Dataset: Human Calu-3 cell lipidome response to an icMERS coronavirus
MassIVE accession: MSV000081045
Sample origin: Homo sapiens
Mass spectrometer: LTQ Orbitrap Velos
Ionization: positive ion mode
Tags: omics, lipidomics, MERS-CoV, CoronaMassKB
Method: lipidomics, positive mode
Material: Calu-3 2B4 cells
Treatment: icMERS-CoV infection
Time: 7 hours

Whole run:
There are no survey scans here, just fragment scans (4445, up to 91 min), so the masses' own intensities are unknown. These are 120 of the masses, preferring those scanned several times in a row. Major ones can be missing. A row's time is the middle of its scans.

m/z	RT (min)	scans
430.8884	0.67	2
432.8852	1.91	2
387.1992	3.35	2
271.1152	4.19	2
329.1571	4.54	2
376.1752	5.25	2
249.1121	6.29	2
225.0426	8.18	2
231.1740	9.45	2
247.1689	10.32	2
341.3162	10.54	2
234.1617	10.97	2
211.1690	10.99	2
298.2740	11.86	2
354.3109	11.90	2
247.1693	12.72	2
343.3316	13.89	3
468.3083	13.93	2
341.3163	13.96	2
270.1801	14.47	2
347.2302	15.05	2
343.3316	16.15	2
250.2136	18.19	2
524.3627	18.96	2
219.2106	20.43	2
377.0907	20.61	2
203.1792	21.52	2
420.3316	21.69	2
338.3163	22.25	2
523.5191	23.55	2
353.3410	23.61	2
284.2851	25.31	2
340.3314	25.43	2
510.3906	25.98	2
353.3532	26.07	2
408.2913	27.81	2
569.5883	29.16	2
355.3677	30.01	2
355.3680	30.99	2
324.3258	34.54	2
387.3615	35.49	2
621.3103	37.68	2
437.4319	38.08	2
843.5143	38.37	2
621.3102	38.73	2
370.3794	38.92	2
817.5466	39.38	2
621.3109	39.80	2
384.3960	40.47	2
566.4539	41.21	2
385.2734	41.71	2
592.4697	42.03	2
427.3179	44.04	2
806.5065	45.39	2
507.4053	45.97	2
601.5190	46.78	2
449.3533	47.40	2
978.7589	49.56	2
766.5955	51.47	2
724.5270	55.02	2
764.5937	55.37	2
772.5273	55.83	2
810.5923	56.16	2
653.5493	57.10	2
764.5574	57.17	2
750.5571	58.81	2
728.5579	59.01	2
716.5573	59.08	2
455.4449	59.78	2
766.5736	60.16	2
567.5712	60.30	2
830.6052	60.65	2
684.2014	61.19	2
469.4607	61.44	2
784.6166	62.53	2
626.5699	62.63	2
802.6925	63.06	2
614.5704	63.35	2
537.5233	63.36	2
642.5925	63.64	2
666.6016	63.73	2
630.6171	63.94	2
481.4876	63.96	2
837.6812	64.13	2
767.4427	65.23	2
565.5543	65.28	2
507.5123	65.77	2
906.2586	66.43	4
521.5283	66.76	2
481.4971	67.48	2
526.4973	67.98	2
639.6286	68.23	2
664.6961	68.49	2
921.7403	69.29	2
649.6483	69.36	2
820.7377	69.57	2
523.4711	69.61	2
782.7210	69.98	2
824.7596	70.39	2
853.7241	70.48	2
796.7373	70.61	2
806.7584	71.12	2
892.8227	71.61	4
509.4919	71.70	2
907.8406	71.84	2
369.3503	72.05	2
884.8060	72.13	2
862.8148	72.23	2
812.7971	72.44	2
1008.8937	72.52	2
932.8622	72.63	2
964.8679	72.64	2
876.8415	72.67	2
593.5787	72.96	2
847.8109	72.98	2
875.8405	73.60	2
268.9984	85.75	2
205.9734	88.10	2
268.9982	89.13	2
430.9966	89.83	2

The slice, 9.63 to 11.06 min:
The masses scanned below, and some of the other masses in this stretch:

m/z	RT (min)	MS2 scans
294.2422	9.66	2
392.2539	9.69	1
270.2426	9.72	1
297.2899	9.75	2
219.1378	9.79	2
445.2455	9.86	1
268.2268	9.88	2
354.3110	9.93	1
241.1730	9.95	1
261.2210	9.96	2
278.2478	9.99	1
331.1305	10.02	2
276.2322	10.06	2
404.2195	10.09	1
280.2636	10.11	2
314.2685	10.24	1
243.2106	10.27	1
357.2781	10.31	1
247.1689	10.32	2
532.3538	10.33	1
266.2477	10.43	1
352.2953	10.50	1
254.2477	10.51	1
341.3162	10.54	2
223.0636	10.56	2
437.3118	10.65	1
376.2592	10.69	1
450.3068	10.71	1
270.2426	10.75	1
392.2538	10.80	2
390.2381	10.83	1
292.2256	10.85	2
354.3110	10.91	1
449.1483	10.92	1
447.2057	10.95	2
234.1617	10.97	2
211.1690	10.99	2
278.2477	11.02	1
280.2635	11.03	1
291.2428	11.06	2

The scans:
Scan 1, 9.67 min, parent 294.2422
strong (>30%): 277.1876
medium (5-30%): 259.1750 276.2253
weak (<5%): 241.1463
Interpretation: The ion is C18H32NO2+. A better scan would help confirm this. Some main peaks are unassigned, so the spectrum may be mixed.

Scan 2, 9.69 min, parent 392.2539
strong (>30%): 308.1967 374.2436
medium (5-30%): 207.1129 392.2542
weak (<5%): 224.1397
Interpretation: Ion C21H34N3O4+, likely [M+H]+ of C21H33N3O4; structure open. Estimated probability 0.99.
Candidates for C21H33N3O4 [M+H]+, with the chance of each: CC(C)(C)C(=O)Nc1cc(NC(=O)C(C)(C)C)c(O)c(NC(=O)C(C)(C)C)c1 (in silico), p=0.04; CC(C)CC(=O)Nc1cc(NC(=O)CC(C)C)c(O)c(NC(=O)CC(C)C)c1 (in silico), p=0.04; CCCCC(=O)Nc1cc(NC(=O)CCCC)c(O)c(NC(=O)CCCC)c1 (in silico), p=0.03; something else, p=0.89
Annotated peaks: 207.1129 C11H15N2O2+ loss of C10H19NO2; 308.1967 C16H26N3O3+ loss of C5H8O; 374.2436 C21H32N3O3+ loss of H2O; 392.2542 precursor

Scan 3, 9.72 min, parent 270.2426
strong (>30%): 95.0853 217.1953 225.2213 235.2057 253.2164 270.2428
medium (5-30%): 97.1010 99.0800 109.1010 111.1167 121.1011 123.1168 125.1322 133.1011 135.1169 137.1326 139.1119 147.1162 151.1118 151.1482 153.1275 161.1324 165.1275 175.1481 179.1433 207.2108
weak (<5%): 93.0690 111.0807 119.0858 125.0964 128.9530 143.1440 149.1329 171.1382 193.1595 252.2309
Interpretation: The ion is C16H32NO2+. Estimated probability 0.99.
Annotated peaks: 95.0853 C7H11+ loss of C9H21NO2; 97.1010 C7H13+ loss of C9H19NO2; 99.0800 C6H11O+ loss of C10H21NO; 109.1010 C8H13+ loss of C8H19NO2; 111.1167 C8H15+ loss of C8H17NO2; 121.1011 C9H13+; 123.1168 C9H15+ loss of C7H17NO2; 125.1322 C9H17+ loss of C7H15NO2; 133.1011 C10H13+; 135.1169 C10H15+; 137.1326 C10H17+ loss of C6H15NO2; 139.1119 C9H15O+ loss of C7H17NO; 147.1162 C11H15+; 151.1482 C11H19+ loss of C5H13NO2; 153.1275 C10H17O+ loss of C6H15NO; 175.1481 C13H19+; 207.2108 C15H27+ loss of CH5NO2; 217.1953 C16H25+ loss of 2 H2O + NH3; 225.2213 C15H29O+ loss of CH3NO; 235.2057 C16H27O+ loss of H2O + NH3; 253.2164 C16H29O2+ loss of NH3; 270.2428 precursor

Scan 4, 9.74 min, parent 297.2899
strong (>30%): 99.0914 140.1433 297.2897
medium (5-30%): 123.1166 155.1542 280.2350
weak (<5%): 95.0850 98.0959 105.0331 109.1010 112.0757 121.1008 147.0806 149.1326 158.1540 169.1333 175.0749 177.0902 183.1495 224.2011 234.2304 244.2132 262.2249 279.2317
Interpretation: Ion C18H37N2O+, likely [M+H]+ of C18H36N2O; structure open. Estimated probability 0.85.
Candidates for C18H36N2O [M+H]+, with the chance of each: N-(2,2,6,6-tetramethylpiperidin-4-yl)nonanamide, CCCCCCCCC(=O)NC1CC(C)(C)NC(C)(C)C1, p=0.16; CC1(C)CC(OC2CC(C)(C)NC(C)(C)C2)CC(C)(C)N1, p=0.14; CC1(C)CCCC(C)(C)N1N1C(C)(C)CC(O)CC1(C)C, p=0.10; something else, p=0.60
Annotated peaks: 98.0959 C6H12N+ loss of C12H25NO; 99.0914 C5H11N2+ loss of C13H26O; 123.1166 C9H15+ loss of C9H22N2O; 140.1433 C9H18N+ loss of C9H19NO; 155.1542 C9H19N2+ loss of C9H18O; 169.1333 C9H17N2O+ loss of C9H20; 183.1495 C10H19N2O+ loss of C8H18; 224.2011 C14H26NO+ loss of C4H11N; 297.2897 precursor

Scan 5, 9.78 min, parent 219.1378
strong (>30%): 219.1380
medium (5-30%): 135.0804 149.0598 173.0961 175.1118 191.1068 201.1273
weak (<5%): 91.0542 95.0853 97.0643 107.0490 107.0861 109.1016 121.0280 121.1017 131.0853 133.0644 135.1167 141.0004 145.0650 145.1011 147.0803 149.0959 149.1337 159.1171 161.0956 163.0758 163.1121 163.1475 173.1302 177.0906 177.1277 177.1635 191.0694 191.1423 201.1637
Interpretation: The ion is C14H19O2+. Estimated probability 0.99.
Annotated peaks: 91.0542 C7H7+ loss of C7H12O2; 95.0853 C7H11+ loss of C7H8O2; 97.0643 C6H9O+ loss of C8H10O; 107.0490 C7H7O+ loss of C7H12O; 107.0861 C8H11+ loss of C6H8O2; 109.1016 C8H13+ loss of C6H6O2; 121.0280 C7H5O2+ loss of C7H14; 121.1017 C9H13+ loss of C5H6O2; 131.0853 C10H11+ loss of C4H8O2; 133.0644 C9H9O+ loss of C5H10O; 135.0804 C9H11O+ loss of C5H8O; 135.1167 C10H15+ loss of C4H4O2; 145.0650 C10H9O+ loss of C4H10O; 145.1011 C11H13+ loss of C3H6O2; 147.0803 C10H11O+ loss of C4H8O; 149.0598 C9H9O2+ loss of C5H10; 149.0959 C10H13O+ loss of C4H6O; 159.1171 C12H15+ loss of C2H4O2; 161.0956 C11H13O+ loss of C3H6O; 163.0758 C10H11O2+ loss of C4H8; 163.1121 C11H15O+ loss of C3H4O; 163.1475 C12H19+ loss of C2O2; 173.0961 C12H13O+ loss of C2H6O; 175.1118 C12H15O+ loss of C2H4O; 177.0906 C11H13O2+ loss of C3H6; 177.1277 C12H17O+ loss of C2H2O; 191.1068 C12H15O2+ loss of C2H4; 191.1423 C13H19O+ loss of CO; 201.1273 C14H17O+ loss of H2O; 219.1380 precursor

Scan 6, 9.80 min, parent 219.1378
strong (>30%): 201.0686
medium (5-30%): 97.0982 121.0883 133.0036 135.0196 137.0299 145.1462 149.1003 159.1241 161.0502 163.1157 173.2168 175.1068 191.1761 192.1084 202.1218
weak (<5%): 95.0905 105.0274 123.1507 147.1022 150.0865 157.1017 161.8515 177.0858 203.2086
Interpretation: The ion is C14H19O2+. A better scan would help confirm this. Some main peaks are unassigned, so the spectrum may be mixed.

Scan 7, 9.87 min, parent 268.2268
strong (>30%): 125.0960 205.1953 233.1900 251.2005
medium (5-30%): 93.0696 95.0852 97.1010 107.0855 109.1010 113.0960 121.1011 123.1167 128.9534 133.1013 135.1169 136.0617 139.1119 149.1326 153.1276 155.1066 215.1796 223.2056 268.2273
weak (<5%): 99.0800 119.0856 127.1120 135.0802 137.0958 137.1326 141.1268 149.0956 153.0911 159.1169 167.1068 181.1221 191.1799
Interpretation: The ion is C16H30NO2+. Estimated probability 0.99.
Annotated peaks: 93.0696 C7H9+ loss of C9H21NO2; 95.0852 C7H11+ loss of C9H19NO2; 97.1010 C7H13+ loss of C9H17NO2; 107.0855 C8H11+ loss of C8H19NO2; 109.1010 C8H13+ loss of C8H17NO2; 113.0960 C7H13O+ loss of C9H17NO; 119.0856 C9H11+; 121.1011 C9H13+ loss of C7H17NO2; 123.1167 C9H15+ loss of C7H15NO2; 125.0960 C8H13O+ loss of C8H17NO; 133.1013 C10H13+; 135.0802 C9H11O+; 135.1169 C10H15+ loss of C6H15NO2; 137.1326 C10H17+ loss of C6H13NO2; 139.1119 C9H15O+ loss of C7H15NO; 149.1326 C11H17+ loss of C5H13NO2; 153.0911 C9H13O2+ loss of C7H17N; 153.1276 C10H17O+ loss of C6H13NO; 155.1066 C9H15O2+ loss of C7H15N; 181.1221 C11H17O2+ loss of C5H13N; 191.1799 C14H23+ loss of C2H7NO2; 205.1953 C15H25+ loss of CH5NO2; 215.1796 C16H23+ loss of 2 H2O + NH3; 223.2056 C15H27O+ loss of CH3NO; 233.1900 C16H25O+ loss of H2O + NH3; 251.2005 C16H27O2+ loss of NH3; 268.2273 precursor

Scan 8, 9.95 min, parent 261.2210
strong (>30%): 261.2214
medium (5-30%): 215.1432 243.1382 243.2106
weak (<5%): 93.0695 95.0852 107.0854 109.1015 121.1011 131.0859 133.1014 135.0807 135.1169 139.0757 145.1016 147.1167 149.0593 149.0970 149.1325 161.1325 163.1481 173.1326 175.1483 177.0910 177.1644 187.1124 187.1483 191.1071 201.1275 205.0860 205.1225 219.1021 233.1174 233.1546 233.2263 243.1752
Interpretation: The ion is C18H29O+. Estimated probability 0.96.
Annotated peaks: 93.0695 C7H9+ loss of C11H20O; 95.0852 C7H11+ loss of C11H18O; 107.0854 C8H11+ loss of C10H18O; 109.1015 C8H13+ loss of C10H16O; 121.1011 C9H13+ loss of C9H16O; 131.0859 C10H11+ loss of C8H18O; 133.1014 C10H13+ loss of C8H16O; 135.0807 C9H11O+ loss of C9H18; 135.1169 C10H15+ loss of C8H14O; 145.1016 C11H13+ loss of C7H16O; 147.1167 C11H15+ loss of C7H14O; 149.0970 C10H13O+ loss of C8H16; 149.1325 C11H17+ loss of C7H12O; 161.1325 C12H17+ loss of C6H12O; 163.1481 C12H19+ loss of C6H10O; 173.1326 C13H17+ loss of C5H12O; 175.1483 C13H19+ loss of C5H10O; 177.1644 C13H21+ loss of C5H8O; 187.1483 C14H19+ loss of C4H10O; 233.2263 C17H29+ loss of CO; 243.2106 C18H27+ loss of H2O; 261.2214 precursor

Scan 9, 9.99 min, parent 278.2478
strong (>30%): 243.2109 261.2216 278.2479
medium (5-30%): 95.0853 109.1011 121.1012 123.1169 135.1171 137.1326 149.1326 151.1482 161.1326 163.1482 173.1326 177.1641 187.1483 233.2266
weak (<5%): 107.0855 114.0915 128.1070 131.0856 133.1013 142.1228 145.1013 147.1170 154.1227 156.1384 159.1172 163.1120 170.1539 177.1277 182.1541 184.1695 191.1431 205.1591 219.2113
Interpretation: The ion is C18H32NO+. Estimated probability 0.98.
Annotated peaks: 95.0853 C7H11+ loss of C11H21NO; 107.0855 C8H11+ loss of C10H21NO; 109.1011 C8H13+ loss of C10H19NO; 121.1012 C9H13+ loss of C9H19NO; 123.1169 C9H15+ loss of C9H17NO; 128.1070 C7H14NO+ loss of C11H18; 135.1171 C10H15+ loss of C8H17NO; 137.1326 C10H17+ loss of C8H15NO; 142.1228 C8H16NO+ loss of C10H16; 147.1170 C11H15+ loss of C7H17NO; 149.1326 C11H17+ loss of C7H15NO; 151.1482 C11H19+ loss of C7H13NO; 161.1326 C12H17+ loss of C6H15NO; 163.1482 C12H19+ loss of C6H13NO; 177.1641 C13H21+ loss of C5H11NO; 191.1431 C13H19O+ loss of C5H13N; 233.2266 C17H29+ loss of CH3NO; 243.2109 C18H27+ loss of H2O + NH3; 261.2216 C18H29O+ loss of NH3; 278.2479 precursor

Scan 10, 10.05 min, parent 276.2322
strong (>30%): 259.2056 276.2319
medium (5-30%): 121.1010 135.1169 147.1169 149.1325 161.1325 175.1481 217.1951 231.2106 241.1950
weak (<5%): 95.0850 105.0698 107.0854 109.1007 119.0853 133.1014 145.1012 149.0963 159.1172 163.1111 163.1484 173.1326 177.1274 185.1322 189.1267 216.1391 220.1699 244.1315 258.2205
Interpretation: The ion is C18H30NO+. Estimated probability 0.98.
Annotated peaks: 119.0853 C9H11+ loss of C9H19NO; 121.1010 C9H13+ loss of C9H17NO; 133.1014 C10H13+ loss of C8H17NO; 135.1169 C10H15+ loss of C8H15NO; 147.1169 C11H15+ loss of C7H15NO; 149.1325 C11H17+ loss of C7H13NO; 159.1172 C12H15+ loss of C6H15NO; 161.1325 C12H17+ loss of C6H13NO; 163.1484 C12H19+ loss of C6H11NO; 175.1481 C13H19+ loss of C5H11NO; 177.1274 C12H17O+ loss of C6H13N; 217.1951 C16H25+ loss of C2H5NO; 231.2106 C17H27+ loss of CH3NO; 241.1950 C18H25+ loss of H2O + NH3; 259.2056 C18H27O+ loss of NH3; 276.2319 precursor

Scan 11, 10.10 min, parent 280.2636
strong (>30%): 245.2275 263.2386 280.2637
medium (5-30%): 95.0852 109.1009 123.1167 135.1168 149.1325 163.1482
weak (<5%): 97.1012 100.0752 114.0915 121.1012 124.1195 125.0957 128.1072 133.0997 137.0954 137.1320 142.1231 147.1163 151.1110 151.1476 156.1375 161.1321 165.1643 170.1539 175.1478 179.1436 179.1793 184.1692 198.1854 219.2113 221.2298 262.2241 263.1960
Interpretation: The ion is C18H34NO+. Estimated probability 1.00.
Annotated peaks: 95.0852 C7H11+ loss of C11H23NO; 97.1012 C7H13+ loss of C11H21NO; 109.1009 C8H13+ loss of C10H21NO; 114.0915 C6H12NO+ loss of C12H22; 121.1012 C9H13+ loss of C9H21NO; 123.1167 C9H15+ loss of C9H19NO; 125.0957 C8H13O+ loss of C10H21N; 128.1072 C7H14NO+ loss of C11H20; 135.1168 C10H15+ loss of C8H19NO; 137.0954 C9H13O+ loss of C9H21N; 137.1320 C10H17+ loss of C8H17NO; 142.1231 C8H16NO+ loss of C10H18; 147.1163 C11H15+; 149.1325 C11H17+ loss of C7H17NO; 151.1110 C10H15O+ loss of C8H19N; 151.1476 C11H19+ loss of C7H15NO; 156.1375 C9H18NO+ loss of C9H16; 163.1482 C12H19+ loss of C6H15NO; 165.1643 C12H21+ loss of C6H13NO; 170.1539 C10H20NO+ loss of C8H14; 179.1436 C12H19O+ loss of C6H15N; 179.1793 C13H23+ loss of C5H11NO; 184.1692 C11H22NO+ loss of C7H12; 198.1854 C12H24NO+ loss of C6H10; 245.2275 C18H29+ loss of H2O + NH3; 280.2637 precursor

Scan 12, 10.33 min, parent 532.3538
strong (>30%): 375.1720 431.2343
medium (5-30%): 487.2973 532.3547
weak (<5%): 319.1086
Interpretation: Formula C31H50NO4P ([M+H]+), rings plus double bonds: 8. No structure assigned.
Annotated peaks: 375.1720 C21H28O4P+ loss of C10H23N; 431.2343 C25H36O4P+ loss of C6H15N; 487.2973 C29H44O4P+ loss of C2H7N; 532.3547 precursor

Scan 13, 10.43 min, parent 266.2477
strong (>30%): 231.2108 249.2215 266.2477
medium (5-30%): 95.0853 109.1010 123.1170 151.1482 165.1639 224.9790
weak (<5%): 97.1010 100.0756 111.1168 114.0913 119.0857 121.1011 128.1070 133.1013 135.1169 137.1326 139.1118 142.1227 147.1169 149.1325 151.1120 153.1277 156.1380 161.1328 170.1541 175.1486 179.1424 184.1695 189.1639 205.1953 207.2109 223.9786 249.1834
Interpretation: The ion is C17H32NO+. Estimated probability 0.96.
Annotated peaks: 95.0853 C7H11+ loss of C10H21NO; 97.1010 C7H13+ loss of C10H19NO; 109.1010 C8H13+ loss of C9H19NO; 114.0913 C6H12NO+ loss of C11H20; 121.1011 C9H13+ loss of C8H19NO; 123.1170 C9H15+ loss of C8H17NO; 128.1070 C7H14NO+ loss of C10H18; 133.1013 C10H13+; 135.1169 C10H15+ loss of C7H17NO; 137.1326 C10H17+ loss of C7H15NO; 142.1227 C8H16NO+ loss of C9H16; 149.1325 C11H17+ loss of C6H15NO; 151.1482 C11H19+ loss of C6H13NO; 156.1380 C9H18NO+ loss of C8H14; 165.1639 C12H21+ loss of C5H11NO; 170.1541 C10H20NO+ loss of C7H12; 207.2109 C15H27+ loss of C2H5NO; 231.2108 C17H27+ loss of H2O + NH3; 249.2215 C17H29O+ loss of NH3; 266.2477 precursor

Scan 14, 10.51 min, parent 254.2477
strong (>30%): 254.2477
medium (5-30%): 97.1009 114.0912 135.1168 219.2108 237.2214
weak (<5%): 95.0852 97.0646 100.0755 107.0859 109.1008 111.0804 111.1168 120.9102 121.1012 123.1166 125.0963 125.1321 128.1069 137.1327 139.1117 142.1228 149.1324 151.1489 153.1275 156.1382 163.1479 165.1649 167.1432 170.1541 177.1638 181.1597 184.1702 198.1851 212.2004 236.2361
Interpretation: Ion C16H32NO+, likely [M+H]+ of C16H31NO; structure open. Estimated probability 0.91. Likely class: Fatty Acyls.
Annotated peaks: 95.0852 C7H11+ loss of C9H21NO; 97.0646 C6H9O+ loss of C10H23N; 97.1009 C7H13+ loss of C9H19NO; 100.0755 C5H10NO+ loss of C11H22; 107.0859 C8H11+; 109.1008 C8H13+ loss of C8H19NO; 111.0804 C7H11O+ loss of C9H21N; 111.1168 C8H15+ loss of C8H17NO; 114.0912 C6H12NO+ loss of C10H20; 121.1012 C9H13+; 123.1166 C9H15+ loss of C7H17NO; 125.0963 C8H13O+ loss of C8H19N; 125.1321 C9H17+ loss of C7H15NO; 128.1069 C7H14NO+ loss of C9H18; 135.1168 C10H15+; 137.1327 C10H17+ loss of C6H15NO; 139.1117 C9H15O+ loss of C7H17N; 142.1228 C8H16NO+ loss of C8H16; 153.1275 C10H17O+ loss of C6H15N; 156.1382 C9H18NO+ loss of C7H14; 167.1432 C11H19O+ loss of C5H13N; 170.1541 C10H20NO+ loss of C6H12; 177.1638 C13H21+; 184.1702 C11H22NO+ loss of C5H10; 198.1851 C12H24NO+ loss of C4H8; 212.2004 C13H26NO+ loss of C3H6; 219.2108 C16H27+ loss of H2O + NH3; 237.2214 C16H29O+ loss of NH3; 254.2477 precursor

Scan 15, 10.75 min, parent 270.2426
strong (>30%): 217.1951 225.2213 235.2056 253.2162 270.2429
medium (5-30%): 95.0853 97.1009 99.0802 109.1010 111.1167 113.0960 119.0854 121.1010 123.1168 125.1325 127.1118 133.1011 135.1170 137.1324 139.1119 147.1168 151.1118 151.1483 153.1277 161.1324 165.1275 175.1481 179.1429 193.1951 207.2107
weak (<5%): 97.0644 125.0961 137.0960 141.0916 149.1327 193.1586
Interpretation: The ion is C16H32NO2+. Estimated probability 0.99.
Annotated peaks: 95.0853 C7H11+ loss of C9H21NO2; 97.0644 C6H9O+ loss of C10H23NO; 97.1009 C7H13+ loss of C9H19NO2; 99.0802 C6H11O+ loss of C10H21NO; 109.1010 C8H13+ loss of C8H19NO2; 111.1167 C8H15+ loss of C8H17NO2; 113.0960 C7H13O+ loss of C9H19NO; 119.0854 C9H11+; 121.1010 C9H13+; 123.1168 C9H15+ loss of C7H17NO2; 125.1325 C9H17+ loss of C7H15NO2; 127.1118 C8H15O+ loss of C8H17NO; 133.1011 C10H13+; 135.1170 C10H15+; 137.0960 C9H13O+; 137.1324 C10H17+ loss of C6H15NO2; 139.1119 C9H15O+ loss of C7H17NO; 141.0916 C8H13O2+ loss of C8H19N; 147.1168 C11H15+; 151.1483 C11H19+ loss of C5H13NO2; 153.1277 C10H17O+ loss of C6H15NO; 175.1481 C13H19+; 193.1586 C13H21O+; 193.1951 C14H25+ loss of C2H7NO2; 207.2107 C15H27+ loss of CH5NO2; 217.1951 C16H25+ loss of 2 H2O + NH3; 225.2213 C15H29O+ loss of CH3NO; 235.2056 C16H27O+ loss of H2O + NH3; 253.2162 C16H29O2+ loss of NH3; 270.2429 precursor

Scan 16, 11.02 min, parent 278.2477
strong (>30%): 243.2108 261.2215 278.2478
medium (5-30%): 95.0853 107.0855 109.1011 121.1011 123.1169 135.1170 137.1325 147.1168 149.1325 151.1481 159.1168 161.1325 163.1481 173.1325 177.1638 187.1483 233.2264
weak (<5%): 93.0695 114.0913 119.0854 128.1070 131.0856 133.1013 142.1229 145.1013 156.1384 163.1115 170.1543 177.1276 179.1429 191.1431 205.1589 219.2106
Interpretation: The ion is C18H32NO+. Estimated probability 0.98.
Annotated peaks: 95.0853 C7H11+ loss of C11H21NO; 107.0855 C8H11+ loss of C10H21NO; 109.1011 C8H13+ loss of C10H19NO; 121.1011 C9H13+ loss of C9H19NO; 123.1169 C9H15+ loss of C9H17NO; 128.1070 C7H14NO+ loss of C11H18; 135.1170 C10H15+ loss of C8H17NO; 137.1325 C10H17+ loss of C8H15NO; 145.1013 C11H13+; 147.1168 C11H15+ loss of C7H17NO; 149.1325 C11H17+ loss of C7H15NO; 151.1481 C11H19+ loss of C7H13NO; 161.1325 C12H17+ loss of C6H15NO; 163.1481 C12H19+ loss of C6H13NO; 177.1638 C13H21+ loss of C5H11NO; 233.2264 C17H29+ loss of CH3NO; 243.2108 C18H27+ loss of H2O + NH3; 261.2215 C18H29O+ loss of NH3; 278.2478 precursor

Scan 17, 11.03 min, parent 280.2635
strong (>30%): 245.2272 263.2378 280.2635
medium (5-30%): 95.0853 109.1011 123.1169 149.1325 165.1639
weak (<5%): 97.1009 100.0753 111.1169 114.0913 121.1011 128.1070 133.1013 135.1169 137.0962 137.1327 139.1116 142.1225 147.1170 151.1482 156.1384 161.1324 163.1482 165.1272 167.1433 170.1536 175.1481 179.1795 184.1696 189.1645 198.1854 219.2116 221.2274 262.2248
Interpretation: The ion is C18H34NO+. Estimated probability 1.00. Likely class: Fatty Acyls.
Annotated peaks: 95.0853 C7H11+ loss of C11H23NO; 97.1009 C7H13+ loss of C11H21NO; 109.1011 C8H13+ loss of C10H21NO; 114.0913 C6H12NO+ loss of C12H22; 121.1011 C9H13+ loss of C9H21NO; 123.1169 C9H15+ loss of C9H19NO; 128.1070 C7H14NO+ loss of C11H20; 133.1013 C10H13+; 135.1169 C10H15+ loss of C8H19NO; 137.1327 C10H17+ loss of C8H17NO; 142.1225 C8H16NO+ loss of C10H18; 147.1170 C11H15+; 149.1325 C11H17+ loss of C7H17NO; 151.1482 C11H19+ loss of C7H15NO; 156.1384 C9H18NO+ loss of C9H16; 163.1482 C12H19+ loss of C6H15NO; 165.1639 C12H21+ loss of C6H13NO; 170.1536 C10H20NO+ loss of C8H14; 179.1795 C13H23+ loss of C5H11NO; 184.1696 C11H22NO+ loss of C7H12; 198.1854 C12H24NO+ loss of C6H10; 221.2274 C16H29+ loss of C2H5NO; 245.2272 C18H29+ loss of H2O + NH3; 263.2378 C18H31O+ loss of NH3; 280.2635 precursor

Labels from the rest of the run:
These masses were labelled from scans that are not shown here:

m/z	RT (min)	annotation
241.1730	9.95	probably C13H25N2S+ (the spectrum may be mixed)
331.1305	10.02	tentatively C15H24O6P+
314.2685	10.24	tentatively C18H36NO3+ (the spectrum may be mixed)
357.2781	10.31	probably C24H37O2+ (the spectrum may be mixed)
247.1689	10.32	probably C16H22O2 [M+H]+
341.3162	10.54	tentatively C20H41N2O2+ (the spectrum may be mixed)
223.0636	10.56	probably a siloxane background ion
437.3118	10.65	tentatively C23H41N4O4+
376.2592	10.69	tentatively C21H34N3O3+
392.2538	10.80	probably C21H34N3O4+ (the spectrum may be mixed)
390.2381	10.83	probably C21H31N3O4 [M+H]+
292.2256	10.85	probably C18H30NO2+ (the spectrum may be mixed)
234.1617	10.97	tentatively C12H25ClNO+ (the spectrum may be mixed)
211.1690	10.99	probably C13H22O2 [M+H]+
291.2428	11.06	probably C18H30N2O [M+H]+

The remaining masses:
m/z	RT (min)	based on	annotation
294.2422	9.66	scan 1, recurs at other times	probably C18H32NO2+ (the spectrum may be mixed) (perhaps background, or a peak's tail)
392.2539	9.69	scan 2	probably C21H33N3O4 [M+H]+
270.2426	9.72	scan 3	C16H32NO2+
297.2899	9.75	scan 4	probably C18H36N2O [M+H]+
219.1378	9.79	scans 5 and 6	C14H19O2+
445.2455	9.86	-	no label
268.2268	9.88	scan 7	C16H30NO2+
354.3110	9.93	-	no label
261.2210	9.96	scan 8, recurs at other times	C18H29O+ (perhaps background, or a peak's tail)
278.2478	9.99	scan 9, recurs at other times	C18H32NO+ (perhaps background, or a peak's tail)
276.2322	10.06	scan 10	C18H30NO+
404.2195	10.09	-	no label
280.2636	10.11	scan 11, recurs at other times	C18H34NO+ (perhaps background, or a peak's tail)
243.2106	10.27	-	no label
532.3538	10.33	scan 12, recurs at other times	probably C31H50NO4P [M+H]+ (perhaps background, or a peak's tail)
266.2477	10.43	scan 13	C17H32NO+
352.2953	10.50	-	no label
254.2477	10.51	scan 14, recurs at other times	probably C16H31NO [M+H]+ (perhaps background, or a peak's tail)
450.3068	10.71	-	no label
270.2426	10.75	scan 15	C16H32NO2+
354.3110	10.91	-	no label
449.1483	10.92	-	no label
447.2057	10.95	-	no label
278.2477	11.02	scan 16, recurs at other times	C18H32NO+ (perhaps background, or a peak's tail)
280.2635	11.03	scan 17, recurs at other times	C18H34NO+ (perhaps background, or a peak's tail)